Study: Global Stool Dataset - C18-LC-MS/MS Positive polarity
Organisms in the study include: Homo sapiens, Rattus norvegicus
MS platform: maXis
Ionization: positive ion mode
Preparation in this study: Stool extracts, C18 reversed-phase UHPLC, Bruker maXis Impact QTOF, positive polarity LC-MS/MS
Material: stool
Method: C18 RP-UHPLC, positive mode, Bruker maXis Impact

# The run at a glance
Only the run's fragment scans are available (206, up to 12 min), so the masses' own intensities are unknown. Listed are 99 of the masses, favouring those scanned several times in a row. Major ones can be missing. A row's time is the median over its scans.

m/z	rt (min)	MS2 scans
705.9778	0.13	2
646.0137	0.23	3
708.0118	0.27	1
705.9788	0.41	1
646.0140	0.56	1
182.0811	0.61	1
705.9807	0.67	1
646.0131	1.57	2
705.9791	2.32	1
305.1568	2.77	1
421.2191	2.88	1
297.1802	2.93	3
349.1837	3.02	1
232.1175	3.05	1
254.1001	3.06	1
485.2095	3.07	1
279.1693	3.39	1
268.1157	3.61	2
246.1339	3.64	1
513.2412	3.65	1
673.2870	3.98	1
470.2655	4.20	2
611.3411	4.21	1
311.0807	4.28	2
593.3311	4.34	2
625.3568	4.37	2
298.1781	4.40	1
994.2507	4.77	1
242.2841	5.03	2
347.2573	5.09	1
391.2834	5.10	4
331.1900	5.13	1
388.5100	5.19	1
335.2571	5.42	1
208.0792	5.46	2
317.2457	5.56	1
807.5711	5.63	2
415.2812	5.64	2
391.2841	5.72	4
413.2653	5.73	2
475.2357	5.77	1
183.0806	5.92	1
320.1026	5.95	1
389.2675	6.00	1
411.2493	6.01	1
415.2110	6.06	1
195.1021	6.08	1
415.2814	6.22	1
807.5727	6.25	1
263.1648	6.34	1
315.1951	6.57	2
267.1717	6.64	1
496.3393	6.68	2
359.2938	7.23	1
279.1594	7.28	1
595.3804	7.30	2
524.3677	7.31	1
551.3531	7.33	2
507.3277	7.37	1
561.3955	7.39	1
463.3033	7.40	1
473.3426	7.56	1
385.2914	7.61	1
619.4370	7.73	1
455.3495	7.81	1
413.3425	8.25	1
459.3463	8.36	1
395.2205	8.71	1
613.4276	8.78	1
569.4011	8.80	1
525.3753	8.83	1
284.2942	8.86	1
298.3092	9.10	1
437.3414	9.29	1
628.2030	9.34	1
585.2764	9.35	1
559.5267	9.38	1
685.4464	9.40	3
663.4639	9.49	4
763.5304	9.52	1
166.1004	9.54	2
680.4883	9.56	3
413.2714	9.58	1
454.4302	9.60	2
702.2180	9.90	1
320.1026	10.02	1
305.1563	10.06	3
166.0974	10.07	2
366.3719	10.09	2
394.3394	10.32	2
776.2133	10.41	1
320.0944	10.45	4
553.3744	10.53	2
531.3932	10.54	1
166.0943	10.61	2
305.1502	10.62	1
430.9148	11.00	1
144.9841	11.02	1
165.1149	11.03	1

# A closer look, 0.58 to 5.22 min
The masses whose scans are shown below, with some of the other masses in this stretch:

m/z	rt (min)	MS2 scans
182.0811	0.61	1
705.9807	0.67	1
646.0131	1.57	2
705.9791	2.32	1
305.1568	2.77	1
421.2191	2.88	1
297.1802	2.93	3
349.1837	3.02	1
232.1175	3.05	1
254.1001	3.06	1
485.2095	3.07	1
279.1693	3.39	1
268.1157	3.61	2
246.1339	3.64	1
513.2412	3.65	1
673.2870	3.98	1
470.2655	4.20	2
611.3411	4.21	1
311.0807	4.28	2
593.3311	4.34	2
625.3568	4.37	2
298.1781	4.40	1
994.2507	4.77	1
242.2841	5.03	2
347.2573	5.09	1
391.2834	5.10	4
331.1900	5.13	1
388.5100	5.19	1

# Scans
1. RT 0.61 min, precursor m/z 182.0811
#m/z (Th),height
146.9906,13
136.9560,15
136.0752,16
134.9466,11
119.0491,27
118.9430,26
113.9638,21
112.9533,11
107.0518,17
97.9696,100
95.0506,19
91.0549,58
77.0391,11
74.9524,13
Ion C9H12NO3+, likely [M+H]+ of C9H11NO3; structure open. Much of the strong signal is not assigned to this ion.

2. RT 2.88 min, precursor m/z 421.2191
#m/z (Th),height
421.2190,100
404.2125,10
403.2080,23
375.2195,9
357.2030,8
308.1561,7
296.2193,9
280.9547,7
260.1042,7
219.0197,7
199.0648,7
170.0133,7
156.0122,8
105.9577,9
Ion formula probably C21H34NaO7+. A better scan would help confirm this.

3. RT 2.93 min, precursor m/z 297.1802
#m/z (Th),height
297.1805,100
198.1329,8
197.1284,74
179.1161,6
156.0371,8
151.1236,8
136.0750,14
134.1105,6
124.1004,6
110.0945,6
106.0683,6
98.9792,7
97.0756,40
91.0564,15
Ion formula probably C15H25N2O4+. A better scan would help confirm this.
Fragment ions:
97.0756 C5H9N2+
136.0750 C8H10NO+
151.1236 C9H15N2+
179.1161 C10H15N2O+
197.1284 C10H17N2O2+
297.1805 precursor

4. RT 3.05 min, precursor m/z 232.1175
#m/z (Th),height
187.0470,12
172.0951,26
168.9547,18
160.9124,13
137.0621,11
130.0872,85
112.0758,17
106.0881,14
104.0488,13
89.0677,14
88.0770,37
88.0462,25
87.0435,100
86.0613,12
[M+H]+ of C10H17NO5; best candidate, uncertain: 2-[acetyl(2-acetyloxyethyl)amino]ethyl acetate, CC(=O)OCCN(CCOC(C)=O)C(C)=O.
Candidates for C10H17NO5 [M+H]+, with the chance of each:
2-[acetyl(2-acetyloxyethyl)amino]ethyl acetate, CC(=O)OCCN(CCOC(C)=O)C(C)=O: 66%
something else: 34%
Fragment ions:
87.0435 C4H7O2+
104.0488 C7H6N+
112.0758 C6H10NO+
130.0872 C6H12NO2+
172.0951 C8H14NO3+ (loss of C2H4O2)

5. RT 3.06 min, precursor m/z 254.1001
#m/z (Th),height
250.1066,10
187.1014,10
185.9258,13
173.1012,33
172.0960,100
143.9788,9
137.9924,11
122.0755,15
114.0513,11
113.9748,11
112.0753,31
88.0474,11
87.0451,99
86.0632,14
Appears at about the same time as scan 4, and together they fit one molecule, C10H17NO5, as [M+H]+ there and [M+Na]+ here. So this ion is probably C10H17NNaO5+.
Candidates for C10H17NO5 [M+Na]+, with the chance of each:
2-[acetyl(2-acetyloxyethyl)amino]ethyl acetate, CC(=O)OCCN(CCOC(C)=O)C(C)=O: 40%
something else: 60%
Fragment ions:
87.0451 C4H7O2+
112.0753 C6H10NO+
114.0513 C3H9NNaO2+
172.0960 C8H14NO3+ (loss of C2H3NaO2)

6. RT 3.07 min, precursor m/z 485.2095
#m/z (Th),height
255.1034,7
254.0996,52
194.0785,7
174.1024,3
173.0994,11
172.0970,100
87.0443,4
Comes out with scan 4, and together they fit one molecule, C10H17NO5, as [M+H]+ there and [2M+Na]+ here. The ion is then C20H34N2NaO10+.
Fragment ions:
87.0443 C4H7O2+
172.0970 C8H14NO3+
194.0785 C8H13NNaO3+

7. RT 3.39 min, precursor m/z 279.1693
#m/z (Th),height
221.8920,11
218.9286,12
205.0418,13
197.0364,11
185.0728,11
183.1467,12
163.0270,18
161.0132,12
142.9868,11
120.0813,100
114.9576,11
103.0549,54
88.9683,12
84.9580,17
Ion C15H23N2O3+, likely [M+H]+ of C15H22N2O3; structure open.
Fragment ions:
103.0549 C8H7+
120.0813 C8H10N+

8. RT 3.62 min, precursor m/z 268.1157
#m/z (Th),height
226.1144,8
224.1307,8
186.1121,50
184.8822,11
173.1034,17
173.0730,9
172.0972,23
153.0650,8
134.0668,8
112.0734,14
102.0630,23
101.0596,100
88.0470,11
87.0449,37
Ion formula probably C11H19NNaO5+. This ion alone may not settle the call.
Fragment ions:
87.0449 C4H7O2+
101.0596 C5H9O2+
112.0734 C4H11NNaO+
172.0972 C8H14NO3+ (loss of C3H5NaO2)
186.1121 C9H16NO3+ (loss of C2H3NaO2)

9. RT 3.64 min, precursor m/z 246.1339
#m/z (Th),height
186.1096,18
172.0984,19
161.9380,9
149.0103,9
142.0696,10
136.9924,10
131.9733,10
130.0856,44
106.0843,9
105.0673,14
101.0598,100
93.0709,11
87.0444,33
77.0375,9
Ion formula probably C11H20NO5+.
Fragment ions:
77.0375 C6H5+
87.0444 C4H7O2+
93.0709 C7H9+
101.0598 C5H9O2+
130.0856 C6H12NO2+

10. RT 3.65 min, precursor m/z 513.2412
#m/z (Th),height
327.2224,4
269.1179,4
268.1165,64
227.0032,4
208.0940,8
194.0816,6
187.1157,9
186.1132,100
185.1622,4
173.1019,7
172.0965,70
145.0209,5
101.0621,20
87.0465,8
Ion formula probably C22H38N2NaO10+.
Fragment ions:
145.0209 C2H6N2NaO4+
172.0965 C8H14NO3+
186.1132 C9H16NO3+
194.0816 C10H12NO3+
208.0940 C9H15NNaO3+

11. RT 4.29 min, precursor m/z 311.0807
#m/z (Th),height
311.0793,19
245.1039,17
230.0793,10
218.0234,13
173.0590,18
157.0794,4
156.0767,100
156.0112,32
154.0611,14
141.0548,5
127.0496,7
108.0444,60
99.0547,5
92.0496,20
Likely Sulfadimethoxine, COc1cc(NS(=O)(=O)c2ccc(N)cc2)nc(OC)n1 (C12H14N4O4S, [M+H]+). Class: Benzene and substituted derivatives.
Candidates for C12H14N4O4S [M+H]+, with the chance of each:
Sulfadimethoxine, COc1cc(NS(=O)(=O)c2ccc(N)cc2)nc(OC)n1: 77%
sulphamoprine, COc1cc(OC)nc(NS(=O)(=O)c2ccc(N)cc2)n1: 9%
Sulfadoxine, COc1ncnc(NS(=O)(=O)c2ccc(N)cc2)c1OC: 5%
something else: 9%
Fragment ions:
92.0496 C6H6N+
99.0547 C4H7N2O+
108.0444 C6H6NO+
127.0496 C5H7N2O2+
141.0548 C7H9O3+
154.0611 C6H8N3O2+
156.0112 C6H6NO2S+
156.0767 C6H10N3O2+
218.0234 C6H8N3O4S+ (loss of C6H7N)
245.1039 C12H13N4O2+ (loss of H2O2S)
311.0793 precursor

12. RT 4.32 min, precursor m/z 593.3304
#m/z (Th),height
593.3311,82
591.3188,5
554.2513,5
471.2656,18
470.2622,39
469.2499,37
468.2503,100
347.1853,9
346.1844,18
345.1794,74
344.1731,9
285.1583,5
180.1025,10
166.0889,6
[M+H]+ of C33H44N4O6; best candidate, uncertain: Urobilinogen, CCC1=C(C)C(Cc2[nH]c(Cc3[nH]c(CC4NC(=O)C(C)=C4CC)c(C)c3CCC(=O)O)c(CCC(=O)O)c2C)NC1=O. Class: Tetrapyrroles and derivatives.
Candidates for C33H44N4O6 [M+H]+, with the chance of each:
Urobilinogen, CCC1=C(C)C(Cc2[nH]c(Cc3[nH]c(CC4NC(=O)C(C)=C4CC)c(C)c3CCC(=O)O)c(CCC(=O)O)c2C)NC1=O: 57%
CCC=C(C)C(Cc1[nH]c(C=C2N=C(CC3NC(=O)C(C)=C3CC)C(C)=C2CCC(=O)O)c(CCC(=O)O)c1C)NC=O: 4%
CCC1=C(C)C(Cc2[nH]c(Cc3[nH]c(CC4NC(=O)C(CC)=C4C)c(C)c3CCC(=O)O)c(CCC(=O)O)c2C)NC1=O: 4%
something else: 35%
Fragment ions:
180.1025 C10H14NO2+
285.1583 C17H21N2O2+
344.1731 C22H22N3O+
345.1794 C19H25N2O4+
469.2499 C30H33N2O3+
470.2622 C26H36N3O5+
593.3311 precursor

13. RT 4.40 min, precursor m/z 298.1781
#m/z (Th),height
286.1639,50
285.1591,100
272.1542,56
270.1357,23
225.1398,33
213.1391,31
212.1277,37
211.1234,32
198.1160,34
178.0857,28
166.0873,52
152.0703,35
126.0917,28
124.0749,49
Formula: undetermined. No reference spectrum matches.

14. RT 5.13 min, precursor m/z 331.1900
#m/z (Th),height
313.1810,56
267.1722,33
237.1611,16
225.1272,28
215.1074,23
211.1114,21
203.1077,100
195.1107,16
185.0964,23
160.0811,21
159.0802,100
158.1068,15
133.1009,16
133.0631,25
[M+H]+ of C20H26O4; probably 15-Hydroxy-7-oxodehydroabietic acid, CC(C)(O)c1ccc2c(c1)C(=O)CC1C(C)(C(=O)O)CCCC21C or a near isomer. Class: Prenol lipids.
Candidates for C20H26O4 [M+H]+, with the chance of each:
15-Hydroxy-7-oxodehydroabietic acid, CC(C)(O)c1ccc2c(c1)C(=O)CC1C(C)(C(=O)O)CCCC21C: 44%
CC(CO)c1ccc2c(c1)C(=O)CC1C(C)(C(=O)O)CCCC21C (in silico): 3%
something else: 53%
Fragment ions:
133.0631 C9H9O+
133.1009 C10H13+
159.0802 C11H11O+
185.0964 C13H13O+
203.1077 C13H15O2+
211.1114 C15H15O+
215.1074 C14H15O2+
225.1272 C16H17O+
267.1722 C19H23O+ (loss of CH2O2 + H2O)
313.1810 C20H25O3+ (loss of H2O)

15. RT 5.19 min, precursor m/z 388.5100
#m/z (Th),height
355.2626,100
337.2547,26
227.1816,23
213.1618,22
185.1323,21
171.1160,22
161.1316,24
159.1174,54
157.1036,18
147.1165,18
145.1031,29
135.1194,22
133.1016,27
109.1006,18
By mass alone: 159.1174 C12H15+, 147.1165 C11H15+, 133.1016 C10H13+. Formula: undetermined. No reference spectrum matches.

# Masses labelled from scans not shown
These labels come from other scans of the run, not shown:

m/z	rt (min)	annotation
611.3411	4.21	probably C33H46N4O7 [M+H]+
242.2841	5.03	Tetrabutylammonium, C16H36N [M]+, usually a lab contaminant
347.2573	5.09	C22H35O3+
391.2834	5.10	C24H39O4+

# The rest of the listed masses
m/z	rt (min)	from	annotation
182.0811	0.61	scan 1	probably C9H11NO3 [M+H]+ (the spectrum may be mixed)
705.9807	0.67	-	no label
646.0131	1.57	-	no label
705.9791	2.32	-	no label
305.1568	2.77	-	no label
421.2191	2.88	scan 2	tentatively C21H34NaO7+
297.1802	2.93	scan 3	tentatively C15H25N2O4+
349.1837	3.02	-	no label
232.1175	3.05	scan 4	tentatively 2-[acetyl(2-acetyloxyethyl)amino]ethyl acetate, C10H17NO5 [M+H]+, usually a lab contaminant
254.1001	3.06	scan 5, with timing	probably [M+Na]+ of the molecule that gives 232.1175 (C10H17NO5), usually a lab contaminant
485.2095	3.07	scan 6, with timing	probably [2M+Na]+ of the molecule that gives 232.1175 (C10H17NO5), usually a lab contaminant
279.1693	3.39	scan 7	probably C15H22N2O3 [M+H]+
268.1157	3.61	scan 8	tentatively C11H19NNaO5+
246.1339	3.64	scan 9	tentatively C11H20NO5+
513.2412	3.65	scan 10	tentatively C22H38N2NaO10+
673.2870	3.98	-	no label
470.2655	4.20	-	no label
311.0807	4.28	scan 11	likely Sulfadimethoxine, C12H14N4O4S [M+H]+, often an added standard
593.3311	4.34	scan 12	tentatively Urobilinogen, C33H44N4O6 [M+H]+
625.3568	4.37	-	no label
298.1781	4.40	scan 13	no label
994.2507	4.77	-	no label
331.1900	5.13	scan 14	likely 15-Hydroxy-7-oxodehydroabietic acid or an isomer, C20H26O4 [M+H]+
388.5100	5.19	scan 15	no label

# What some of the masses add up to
- At 3.05 min, 3 masses probably come from one molecule, tentatively 2-[acetyl(2-acetyloxyethyl)amino]ethyl acetate (C10H17NO5), usually a lab contaminant: 232.1175 [M+H]+, 254.1001 [M+Na]+ and 485.2095 [2M+Na]+.